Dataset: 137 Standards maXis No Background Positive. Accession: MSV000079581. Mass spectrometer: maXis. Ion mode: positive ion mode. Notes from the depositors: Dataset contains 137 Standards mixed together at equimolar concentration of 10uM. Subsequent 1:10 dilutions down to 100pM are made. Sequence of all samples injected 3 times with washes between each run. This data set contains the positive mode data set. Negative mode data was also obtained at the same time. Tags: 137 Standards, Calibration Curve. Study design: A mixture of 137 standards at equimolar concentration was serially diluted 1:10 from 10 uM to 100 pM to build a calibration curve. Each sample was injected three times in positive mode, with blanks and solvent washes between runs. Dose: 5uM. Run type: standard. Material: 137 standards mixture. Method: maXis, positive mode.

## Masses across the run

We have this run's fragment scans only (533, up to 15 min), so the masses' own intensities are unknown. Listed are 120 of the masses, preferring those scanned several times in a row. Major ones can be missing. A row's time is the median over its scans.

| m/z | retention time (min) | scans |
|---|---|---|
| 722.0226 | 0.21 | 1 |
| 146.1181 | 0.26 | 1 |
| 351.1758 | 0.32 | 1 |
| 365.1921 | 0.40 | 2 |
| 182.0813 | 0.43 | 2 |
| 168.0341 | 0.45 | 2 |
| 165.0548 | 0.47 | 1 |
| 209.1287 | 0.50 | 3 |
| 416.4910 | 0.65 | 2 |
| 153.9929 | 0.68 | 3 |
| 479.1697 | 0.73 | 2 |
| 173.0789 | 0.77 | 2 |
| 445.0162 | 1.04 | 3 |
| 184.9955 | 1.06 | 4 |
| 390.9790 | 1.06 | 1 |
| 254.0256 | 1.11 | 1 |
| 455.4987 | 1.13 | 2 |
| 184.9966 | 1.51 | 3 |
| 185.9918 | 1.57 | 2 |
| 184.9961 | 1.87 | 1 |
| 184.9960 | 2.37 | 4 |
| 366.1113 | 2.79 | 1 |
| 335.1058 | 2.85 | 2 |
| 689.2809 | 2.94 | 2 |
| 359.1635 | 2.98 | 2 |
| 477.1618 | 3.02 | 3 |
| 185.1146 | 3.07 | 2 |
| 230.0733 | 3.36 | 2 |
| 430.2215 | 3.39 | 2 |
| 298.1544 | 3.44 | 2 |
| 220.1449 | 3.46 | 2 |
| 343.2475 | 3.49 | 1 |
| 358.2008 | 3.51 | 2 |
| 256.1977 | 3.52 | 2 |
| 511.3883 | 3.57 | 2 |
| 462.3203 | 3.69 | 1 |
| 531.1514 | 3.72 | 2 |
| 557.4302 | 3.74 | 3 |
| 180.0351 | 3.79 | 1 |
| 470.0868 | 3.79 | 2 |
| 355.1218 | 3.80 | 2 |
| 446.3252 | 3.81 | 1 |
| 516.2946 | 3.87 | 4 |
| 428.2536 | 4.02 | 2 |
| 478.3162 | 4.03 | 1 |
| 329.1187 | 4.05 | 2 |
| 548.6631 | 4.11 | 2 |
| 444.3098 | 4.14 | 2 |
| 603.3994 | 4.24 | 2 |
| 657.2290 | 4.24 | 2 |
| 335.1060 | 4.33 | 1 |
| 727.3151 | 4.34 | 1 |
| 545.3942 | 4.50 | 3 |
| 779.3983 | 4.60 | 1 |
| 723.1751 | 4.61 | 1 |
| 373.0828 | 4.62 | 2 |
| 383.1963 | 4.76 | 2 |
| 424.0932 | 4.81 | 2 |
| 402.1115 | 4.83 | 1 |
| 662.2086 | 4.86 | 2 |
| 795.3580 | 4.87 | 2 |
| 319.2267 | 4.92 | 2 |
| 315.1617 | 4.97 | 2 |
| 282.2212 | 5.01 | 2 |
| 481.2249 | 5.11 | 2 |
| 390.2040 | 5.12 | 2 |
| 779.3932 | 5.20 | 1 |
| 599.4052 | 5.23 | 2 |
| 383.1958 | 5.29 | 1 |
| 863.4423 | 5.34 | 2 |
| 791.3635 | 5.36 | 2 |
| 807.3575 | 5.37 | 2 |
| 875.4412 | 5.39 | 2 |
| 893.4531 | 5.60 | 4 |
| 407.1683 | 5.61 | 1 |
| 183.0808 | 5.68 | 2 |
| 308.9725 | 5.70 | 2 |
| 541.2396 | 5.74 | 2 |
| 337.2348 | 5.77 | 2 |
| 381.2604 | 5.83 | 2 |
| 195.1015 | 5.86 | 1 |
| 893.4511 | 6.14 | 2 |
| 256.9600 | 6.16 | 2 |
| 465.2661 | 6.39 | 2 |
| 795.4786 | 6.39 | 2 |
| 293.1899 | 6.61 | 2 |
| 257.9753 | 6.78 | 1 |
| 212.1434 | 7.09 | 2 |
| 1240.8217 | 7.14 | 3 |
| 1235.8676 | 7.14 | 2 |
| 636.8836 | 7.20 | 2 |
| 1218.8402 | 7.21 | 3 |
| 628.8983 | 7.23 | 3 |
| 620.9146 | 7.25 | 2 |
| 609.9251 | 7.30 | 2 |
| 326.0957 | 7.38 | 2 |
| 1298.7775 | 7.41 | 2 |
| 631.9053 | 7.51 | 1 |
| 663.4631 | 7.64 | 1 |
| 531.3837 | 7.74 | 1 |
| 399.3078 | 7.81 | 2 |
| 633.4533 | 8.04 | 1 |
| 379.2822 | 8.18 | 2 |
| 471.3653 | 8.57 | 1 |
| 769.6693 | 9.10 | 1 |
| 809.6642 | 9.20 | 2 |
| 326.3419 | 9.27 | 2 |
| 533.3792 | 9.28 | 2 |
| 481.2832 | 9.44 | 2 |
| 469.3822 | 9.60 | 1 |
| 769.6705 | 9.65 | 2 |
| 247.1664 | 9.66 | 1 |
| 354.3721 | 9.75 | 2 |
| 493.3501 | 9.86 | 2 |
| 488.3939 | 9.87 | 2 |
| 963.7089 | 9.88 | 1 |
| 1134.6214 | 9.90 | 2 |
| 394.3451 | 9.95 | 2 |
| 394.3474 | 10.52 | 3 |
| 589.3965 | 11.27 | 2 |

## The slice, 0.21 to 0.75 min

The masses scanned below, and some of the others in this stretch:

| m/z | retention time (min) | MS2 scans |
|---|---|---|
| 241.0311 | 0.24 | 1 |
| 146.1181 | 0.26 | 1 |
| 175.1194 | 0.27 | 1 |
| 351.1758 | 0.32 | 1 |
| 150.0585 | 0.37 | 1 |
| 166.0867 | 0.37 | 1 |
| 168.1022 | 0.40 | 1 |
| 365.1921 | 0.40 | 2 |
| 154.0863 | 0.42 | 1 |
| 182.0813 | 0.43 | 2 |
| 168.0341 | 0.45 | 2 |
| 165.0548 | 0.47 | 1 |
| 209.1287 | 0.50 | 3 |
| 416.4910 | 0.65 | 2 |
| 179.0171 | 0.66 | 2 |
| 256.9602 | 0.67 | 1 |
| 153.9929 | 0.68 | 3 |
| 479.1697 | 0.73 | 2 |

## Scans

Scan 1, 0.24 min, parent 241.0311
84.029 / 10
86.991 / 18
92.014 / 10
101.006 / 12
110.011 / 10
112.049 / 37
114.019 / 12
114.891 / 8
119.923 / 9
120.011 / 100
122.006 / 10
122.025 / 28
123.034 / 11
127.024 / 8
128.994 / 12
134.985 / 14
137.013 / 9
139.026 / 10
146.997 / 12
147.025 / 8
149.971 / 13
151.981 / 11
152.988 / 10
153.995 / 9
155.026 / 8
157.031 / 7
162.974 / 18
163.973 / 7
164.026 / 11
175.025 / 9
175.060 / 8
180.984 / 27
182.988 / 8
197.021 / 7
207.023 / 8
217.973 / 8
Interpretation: Tentatively Cystine, NC(CSSCC(N)C(=O)O)C(=O)O (C6H12N2O4S2, [M+H]+). Likely class: Carboxylic acids and derivatives.
Peak assignments: 86.991 = C3H3OS+ | 101.006 = C4H5OS+ | 114.019 = C4H4NO3+ | 120.011 = C3H6NO2S+ | 122.006 = C6H4NS+ | 128.994 = C3HN2O4+ | 134.985 = C2H3N2O3S+ | 153.995 = C6H4NO2S+
Possible structures for C6H12N2O4S2 [M+H]+ (probability): Cystine, NC(CSSCC(N)C(=O)O)C(=O)O 0.56 | not listed 0.44

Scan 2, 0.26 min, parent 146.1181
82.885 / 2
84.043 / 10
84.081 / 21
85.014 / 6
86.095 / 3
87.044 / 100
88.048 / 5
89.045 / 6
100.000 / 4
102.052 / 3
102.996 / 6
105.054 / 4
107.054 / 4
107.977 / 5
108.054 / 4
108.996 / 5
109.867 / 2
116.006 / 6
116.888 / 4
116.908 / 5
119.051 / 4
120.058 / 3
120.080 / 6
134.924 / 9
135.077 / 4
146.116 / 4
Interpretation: Composition C7H16NO2+; not identified further. A better scan would help confirm this.
Peak assignments: 84.043 = C4H6NO+ | 84.081 = C5H10N+ | 87.044 = C4H7O2+

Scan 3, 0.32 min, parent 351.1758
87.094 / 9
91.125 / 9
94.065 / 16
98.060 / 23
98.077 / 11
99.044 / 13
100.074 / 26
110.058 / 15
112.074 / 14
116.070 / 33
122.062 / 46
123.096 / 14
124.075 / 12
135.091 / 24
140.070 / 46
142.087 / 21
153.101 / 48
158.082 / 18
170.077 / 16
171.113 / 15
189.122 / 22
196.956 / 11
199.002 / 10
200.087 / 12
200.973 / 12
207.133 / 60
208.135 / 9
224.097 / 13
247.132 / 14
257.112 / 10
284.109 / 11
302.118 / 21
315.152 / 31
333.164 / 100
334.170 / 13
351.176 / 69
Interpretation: Ion C14H27N2O8+, likely [M+H]+ of C14H26N2O8; structure open.
Peak assignments: 94.065 = C6H8N+ | 98.060 = C5H8NO+ | 99.044 = C5H7O2+ | 100.074 = C5H10NO+ | 116.070 = C5H10NO2+ | 124.075 = C7H10NO+ | 135.091 = C8H11N2+ | 140.070 = C7H10NO2+ | 142.087 = C7H12NO2+ | 158.082 = C7H12NO3+ | 171.113 = C8H15N2O2+ | 189.122 = C8H17N2O3+ | 207.133 = C8H19N2O4+ | 257.112 = C11H17N2O5+ | 333.164 = C14H25N2O7+ | 351.176 = C14H27N2O8+ precursor
Possible structures for C14H26N2O8 [M+H]+ (probability): CNC1C(O)C(NC)C2OC3(O)C(OC(C)C(O)C3O)OC2C1O 0.27 | CNC1C(O)C(NC)C(O)C(OC2OC(C)C(C(=O)O)C2O)C1O 0.16 | CNC1C(O)C(NC)C2OC3(O)C(OC(C)CC3(O)O)OC2C1O 0.09 | CNC1C(O)C(NC)C(O)C(OC2OC(C)CC2(O)C(=O)O)C1O 0.07 | not listed 0.41

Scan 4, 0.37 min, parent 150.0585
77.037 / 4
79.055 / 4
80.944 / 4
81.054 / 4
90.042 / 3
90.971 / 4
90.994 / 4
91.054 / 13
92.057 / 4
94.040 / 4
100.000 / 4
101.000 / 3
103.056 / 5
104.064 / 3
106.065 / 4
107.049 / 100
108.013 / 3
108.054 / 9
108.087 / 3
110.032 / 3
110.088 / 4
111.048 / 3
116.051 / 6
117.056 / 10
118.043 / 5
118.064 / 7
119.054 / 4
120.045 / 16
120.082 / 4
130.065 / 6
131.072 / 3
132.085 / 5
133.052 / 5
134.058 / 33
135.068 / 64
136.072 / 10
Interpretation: Best ion formula, uncertain: C5H12NO2S+. Much of the strong signal is not assigned to this ion.

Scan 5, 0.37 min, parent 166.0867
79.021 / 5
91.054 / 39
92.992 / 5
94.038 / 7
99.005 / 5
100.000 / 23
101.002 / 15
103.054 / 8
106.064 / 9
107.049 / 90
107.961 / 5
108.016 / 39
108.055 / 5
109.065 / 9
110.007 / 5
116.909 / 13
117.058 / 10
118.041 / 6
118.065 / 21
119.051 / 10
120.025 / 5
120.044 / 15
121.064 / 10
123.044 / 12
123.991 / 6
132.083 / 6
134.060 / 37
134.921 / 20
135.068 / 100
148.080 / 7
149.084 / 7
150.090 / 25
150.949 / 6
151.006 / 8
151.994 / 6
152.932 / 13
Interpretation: Composition C9H12NO2+; not identified further.
Peak assignments: 91.054 = C7H7+ | 103.054 = C8H7+ | 106.064 = C7H8N+ | 107.049 = C7H7O+ | 109.065 = C7H9O+ | 118.065 = C8H8N+ | 120.044 = C7H6NO+ | 121.064 = C8H9O+ | 123.044 = C7H7O2+ | 134.060 = C8H8NO+

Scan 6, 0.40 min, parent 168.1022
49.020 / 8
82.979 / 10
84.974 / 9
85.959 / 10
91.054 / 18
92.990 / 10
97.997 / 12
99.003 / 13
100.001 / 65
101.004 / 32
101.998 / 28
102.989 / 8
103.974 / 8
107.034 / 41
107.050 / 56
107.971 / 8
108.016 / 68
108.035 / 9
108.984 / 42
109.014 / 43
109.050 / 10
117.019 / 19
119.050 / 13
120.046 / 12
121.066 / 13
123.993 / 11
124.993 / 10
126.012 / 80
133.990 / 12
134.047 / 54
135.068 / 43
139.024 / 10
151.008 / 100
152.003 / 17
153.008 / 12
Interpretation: Best ion formula, uncertain: C9H14NO2+. Much of the strong signal is not assigned to this ion.

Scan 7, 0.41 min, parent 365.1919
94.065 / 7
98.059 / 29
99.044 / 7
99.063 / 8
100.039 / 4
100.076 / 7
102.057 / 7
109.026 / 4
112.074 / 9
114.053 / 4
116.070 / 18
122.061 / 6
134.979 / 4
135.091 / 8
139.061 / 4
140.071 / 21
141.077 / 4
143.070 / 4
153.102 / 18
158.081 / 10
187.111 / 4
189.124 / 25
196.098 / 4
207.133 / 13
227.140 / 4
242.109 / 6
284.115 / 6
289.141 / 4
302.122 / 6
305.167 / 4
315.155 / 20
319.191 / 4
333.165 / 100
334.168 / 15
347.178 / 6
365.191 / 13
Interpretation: Best ion formula, uncertain: C15H29N2O8+.
Peak assignments: 94.065 = C6H8N+ | 98.059 = C5H8NO+ | 99.044 = C5H7O2+ | 100.039 = C4H6NO2+ | 100.076 = C5H10NO+ | 116.070 = C5H10NO2+ | 122.061 = C7H8NO+ | 135.091 = C8H11N2+ | 140.071 = C7H10NO2+ | 143.070 = C7H11O3+ | 153.102 = C8H13N2O+ | 158.081 = C7H12NO3+ | 187.111 = C13H15O+ | 189.124 = C8H17N2O3+ | 207.133 = C8H19N2O4+ | 284.115 = C13H18NO6+ | 302.122 = C13H20NO7+ | 315.155 = C14H23N2O6+ | 333.165 = C14H25N2O7+ | 347.178 = C15H27N2O7+ | 365.191 = C15H29N2O8+ precursor

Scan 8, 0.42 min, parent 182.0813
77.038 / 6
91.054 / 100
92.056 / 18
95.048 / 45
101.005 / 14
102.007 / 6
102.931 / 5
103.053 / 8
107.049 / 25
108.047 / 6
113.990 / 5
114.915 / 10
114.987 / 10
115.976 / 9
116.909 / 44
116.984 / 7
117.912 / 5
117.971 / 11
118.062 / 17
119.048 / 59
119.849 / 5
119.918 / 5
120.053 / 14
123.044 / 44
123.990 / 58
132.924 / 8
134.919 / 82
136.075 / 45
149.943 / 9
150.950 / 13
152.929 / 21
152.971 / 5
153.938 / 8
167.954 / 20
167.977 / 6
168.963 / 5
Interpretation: Composition C9H12NO3+; not identified further. A better scan would help confirm this.
Peak assignments: 77.038 = C6H5+ | 91.054 = C7H7+ | 95.048 = C6H7O+ | 103.053 = C8H7+ | 107.049 = C7H7O+ | 119.048 = C8H7O+ | 123.044 = C7H7O2+ | 136.075 = C8H10NO+
Possible structures for C9H11NO3 [M+H]+ (probability): Tyrosine, NC(Cc1ccc(O)cc1)C(=O)O 0.14 | 3-Hydroxyphenylalanine, NC(Cc1cccc(O)c1)C(=O)O 0.05 | o-Tyrosine, NC(Cc1ccccc1O)C(=O)O 0.03 | not listed 0.78

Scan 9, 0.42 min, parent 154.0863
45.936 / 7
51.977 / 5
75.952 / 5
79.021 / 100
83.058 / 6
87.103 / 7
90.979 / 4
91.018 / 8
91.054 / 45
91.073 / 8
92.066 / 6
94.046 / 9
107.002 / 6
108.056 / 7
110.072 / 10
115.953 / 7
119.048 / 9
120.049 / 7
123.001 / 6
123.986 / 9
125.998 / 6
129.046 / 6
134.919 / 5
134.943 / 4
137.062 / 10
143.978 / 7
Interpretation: Composition C8H12NO2+; not identified further. Much of the strong signal is not assigned to this ion.

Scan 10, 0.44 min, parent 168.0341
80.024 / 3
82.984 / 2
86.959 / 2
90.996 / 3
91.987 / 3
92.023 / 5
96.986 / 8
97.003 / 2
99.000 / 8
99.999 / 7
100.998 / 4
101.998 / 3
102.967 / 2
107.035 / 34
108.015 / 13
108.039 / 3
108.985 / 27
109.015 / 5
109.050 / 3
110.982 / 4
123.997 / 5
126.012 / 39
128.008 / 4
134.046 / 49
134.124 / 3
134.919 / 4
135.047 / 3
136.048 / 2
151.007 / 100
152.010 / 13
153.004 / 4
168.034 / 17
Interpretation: [M+H]+ of C5H5N5S. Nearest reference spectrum 6-Thioguanine, Nc1nc(S)c2[nH]cnc2n1; the fit is partial, so an isomer is as likely. Class: Organoheterocyclic compounds / Imidazopyrimidines.
Peak assignments: 80.024 = C3H2N3+ | 92.023 = C4H2N3+ | 96.986 = C3HN2S+ | 99.000 = C3H3N2S+ | 107.035 = C4H3N4+ | 108.985 = C4HN2S+ | 109.050 = C4H5N4+ | 123.997 = C4H2N3S+ | 126.012 = C4H4N3S+ | 134.046 = C5H4N5+ | 151.007 = C5H3N4S+ | 168.034 = C5H6N5S+ precursor

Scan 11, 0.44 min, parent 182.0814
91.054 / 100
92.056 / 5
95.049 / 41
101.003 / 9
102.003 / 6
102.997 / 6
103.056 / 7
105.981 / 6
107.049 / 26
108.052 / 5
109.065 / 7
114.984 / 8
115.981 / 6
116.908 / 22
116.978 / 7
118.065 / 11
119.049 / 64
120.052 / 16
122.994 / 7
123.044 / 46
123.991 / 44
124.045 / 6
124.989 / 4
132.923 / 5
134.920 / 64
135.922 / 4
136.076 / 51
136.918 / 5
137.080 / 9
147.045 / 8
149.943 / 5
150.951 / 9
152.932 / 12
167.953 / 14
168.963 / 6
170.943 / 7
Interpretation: Composition C9H12NO3+; not identified further.
Peak assignments: 91.054 = C7H7+ | 95.049 = C6H7O+ | 107.049 = C7H7O+ | 109.065 = C7H9O+ | 118.065 = C8H8N+ | 119.049 = C8H7O+ | 123.044 = C7H7O2+ | 136.076 = C8H10NO+ | 147.045 = C9H7O2+
Possible structures for C9H11NO3 [M+H]+ (probability): Tyrosine, NC(Cc1ccc(O)cc1)C(=O)O 0.16 | 3-Hydroxyphenylalanine, NC(Cc1cccc(O)c1)C(=O)O 0.05 | o-Tyrosine, NC(Cc1ccccc1O)C(=O)O 0.04 | not listed 0.75

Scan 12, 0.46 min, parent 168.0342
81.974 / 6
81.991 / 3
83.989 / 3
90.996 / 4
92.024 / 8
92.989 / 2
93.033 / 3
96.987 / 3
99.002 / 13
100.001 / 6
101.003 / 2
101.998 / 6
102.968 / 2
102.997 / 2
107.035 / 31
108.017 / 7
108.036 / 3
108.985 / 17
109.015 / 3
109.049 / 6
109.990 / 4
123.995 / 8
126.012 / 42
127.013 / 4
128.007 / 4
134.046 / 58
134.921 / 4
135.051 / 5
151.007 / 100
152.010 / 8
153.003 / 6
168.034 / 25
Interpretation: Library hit: 6-Thioguanine; C5H5N5S; [M+H]+; Nc1nc(S)c2[nH]cnc2n1. Class: Organoheterocyclic compounds > Imidazopyrimidines.
Peak assignments: 81.974 = C3NS+ | 83.989 = C3H2NS+ | 92.024 = C4H2N3+ | 99.002 = C3H3N2S+ | 107.035 = C4H3N4+ | 108.985 = C4HN2S+ | 123.995 = C4H2N3S+ | 126.012 = C4H4N3S+ | 134.046 = C5H4N5+ | 151.007 = C5H3N4S+ | 168.034 = C5H6N5S+ precursor

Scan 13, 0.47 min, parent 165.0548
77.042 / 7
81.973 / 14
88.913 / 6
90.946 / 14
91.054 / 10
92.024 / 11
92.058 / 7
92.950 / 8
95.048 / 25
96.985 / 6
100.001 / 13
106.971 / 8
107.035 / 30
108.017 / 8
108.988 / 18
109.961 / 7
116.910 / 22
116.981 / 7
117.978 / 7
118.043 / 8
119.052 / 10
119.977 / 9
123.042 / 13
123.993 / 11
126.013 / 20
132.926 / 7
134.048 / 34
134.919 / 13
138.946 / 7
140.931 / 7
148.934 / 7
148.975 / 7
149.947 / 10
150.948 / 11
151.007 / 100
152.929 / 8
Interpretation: Best ion formula, uncertain: C9H9O3+. Much of the strong signal is not assigned to this ion.

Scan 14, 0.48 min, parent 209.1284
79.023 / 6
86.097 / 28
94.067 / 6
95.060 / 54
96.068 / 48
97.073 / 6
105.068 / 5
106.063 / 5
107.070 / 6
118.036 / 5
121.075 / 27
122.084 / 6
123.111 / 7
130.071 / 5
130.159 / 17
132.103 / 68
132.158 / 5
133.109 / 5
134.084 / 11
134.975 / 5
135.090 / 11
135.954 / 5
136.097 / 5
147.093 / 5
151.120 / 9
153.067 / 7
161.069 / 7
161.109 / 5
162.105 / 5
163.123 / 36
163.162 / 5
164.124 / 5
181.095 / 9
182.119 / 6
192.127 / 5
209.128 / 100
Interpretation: Composition C11H17N2O2+; not identified further.
Peak assignments: 86.097 = C5H12N+ | 95.060 = C5H7N2+ | 132.103 = C6H14NO2+ | 147.093 = C9H11N2+ | 153.067 = C7H9N2O2+ | 163.123 = C10H15N2+ | 182.119 = C10H16NO2+ | 209.128 = C11H17N2O2+ precursor

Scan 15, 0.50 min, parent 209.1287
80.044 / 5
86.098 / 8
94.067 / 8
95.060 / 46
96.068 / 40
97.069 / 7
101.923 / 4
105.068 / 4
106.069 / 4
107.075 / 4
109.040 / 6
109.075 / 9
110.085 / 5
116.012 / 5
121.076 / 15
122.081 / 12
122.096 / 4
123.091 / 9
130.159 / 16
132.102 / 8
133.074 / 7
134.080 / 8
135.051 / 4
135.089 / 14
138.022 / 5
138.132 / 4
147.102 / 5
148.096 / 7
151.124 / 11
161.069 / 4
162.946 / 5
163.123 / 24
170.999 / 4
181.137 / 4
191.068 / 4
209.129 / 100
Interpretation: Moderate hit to Pilocarpine, CCC1C(=O)OCC1Cc1cncn1C; C11H16N2O2 as [M+H]+. The formula is firmer than the structure. Class: Alkaloids and derivatives.
Peak assignments: 95.060 = C5H7N2+ | 109.075 = C6H9N2+ | 121.076 = C7H9N2+ | 122.096 = C8H12N+ | 123.091 = C7H11N2+ | 151.124 = C9H15N2+ | 163.123 = C10H15N2+ | 209.129 = C11H17N2O2+ precursor

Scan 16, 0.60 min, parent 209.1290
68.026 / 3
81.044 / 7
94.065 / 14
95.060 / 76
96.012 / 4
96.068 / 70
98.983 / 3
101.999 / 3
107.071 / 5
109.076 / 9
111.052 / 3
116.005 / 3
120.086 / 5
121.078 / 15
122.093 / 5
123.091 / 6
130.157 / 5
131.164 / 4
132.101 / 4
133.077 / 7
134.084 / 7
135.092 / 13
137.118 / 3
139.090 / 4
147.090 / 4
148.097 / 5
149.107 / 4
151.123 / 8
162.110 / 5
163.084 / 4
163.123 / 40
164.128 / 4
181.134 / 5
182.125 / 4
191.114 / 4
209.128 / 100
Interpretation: [M+H]+ of C11H16N2O2. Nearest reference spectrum Pilocarpine, CCC1C(=O)OCC1Cc1cncn1C; the fit is partial, so an isomer is as likely. Belongs to Alkaloids and derivatives.
Peak assignments: 81.044 = C4H5N2+ | 94.065 = C6H8N+ | 95.060 = C5H7N2+ | 109.076 = C6H9N2+ | 123.091 = C7H11N2+ | 133.077 = C8H9N2+ | 135.092 = C8H11N2+ | 147.090 = C9H11N2+ | 149.107 = C9H13N2+ | 151.123 = C9H15N2+ | 163.123 = C10H15N2+ | 181.134 = C10H17N2O+ | 209.128 = C11H17N2O2+ precursor

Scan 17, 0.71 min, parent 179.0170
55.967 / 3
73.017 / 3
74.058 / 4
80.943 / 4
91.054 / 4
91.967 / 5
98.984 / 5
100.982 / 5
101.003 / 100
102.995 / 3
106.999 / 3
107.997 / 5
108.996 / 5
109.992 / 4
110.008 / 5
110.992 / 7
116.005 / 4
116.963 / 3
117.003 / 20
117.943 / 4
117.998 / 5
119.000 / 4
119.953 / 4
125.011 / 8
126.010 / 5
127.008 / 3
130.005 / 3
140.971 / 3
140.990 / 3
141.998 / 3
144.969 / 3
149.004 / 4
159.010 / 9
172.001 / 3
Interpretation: Best ion formula, uncertain: C4H12NaO2S2+. Another ion of the same compound would help confirm this.
Peak assignments: 101.003 = C2H6NaOS+ | 110.992 = C2H7OS2+

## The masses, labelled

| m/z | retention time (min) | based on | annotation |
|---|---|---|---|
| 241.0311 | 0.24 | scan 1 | tentatively Cystine, C6H12N2O4S2 [M+H]+ |
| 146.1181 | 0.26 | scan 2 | probably C7H16NO2+ |
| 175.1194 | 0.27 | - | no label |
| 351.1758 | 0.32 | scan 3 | probably C14H26N2O8 [M+H]+ |
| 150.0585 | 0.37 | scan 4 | tentatively C5H12NO2S+ (the spectrum may be mixed) |
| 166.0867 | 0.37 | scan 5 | C9H12NO2+ |
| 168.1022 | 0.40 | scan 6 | tentatively C9H14NO2+ (the spectrum may be mixed) |
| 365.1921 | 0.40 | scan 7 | tentatively C15H29N2O8+ |
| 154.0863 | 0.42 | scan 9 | probably C8H12NO2+ (the spectrum may be mixed) |
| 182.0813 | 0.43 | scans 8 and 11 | probably C9H12NO3+ |
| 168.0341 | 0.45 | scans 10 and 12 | putatively 6-Thioguanine, C5H5N5S [M+H]+ |
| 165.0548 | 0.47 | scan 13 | tentatively C9H9O3+ (the spectrum may be mixed) |
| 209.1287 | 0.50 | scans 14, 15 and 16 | tentatively Pilocarpine or an isomer, C11H16N2O2 [M+H]+ |
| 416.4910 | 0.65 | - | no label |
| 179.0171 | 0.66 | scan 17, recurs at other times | tentatively C4H12NaO2S2+ (perhaps background, or a peak's tail) |
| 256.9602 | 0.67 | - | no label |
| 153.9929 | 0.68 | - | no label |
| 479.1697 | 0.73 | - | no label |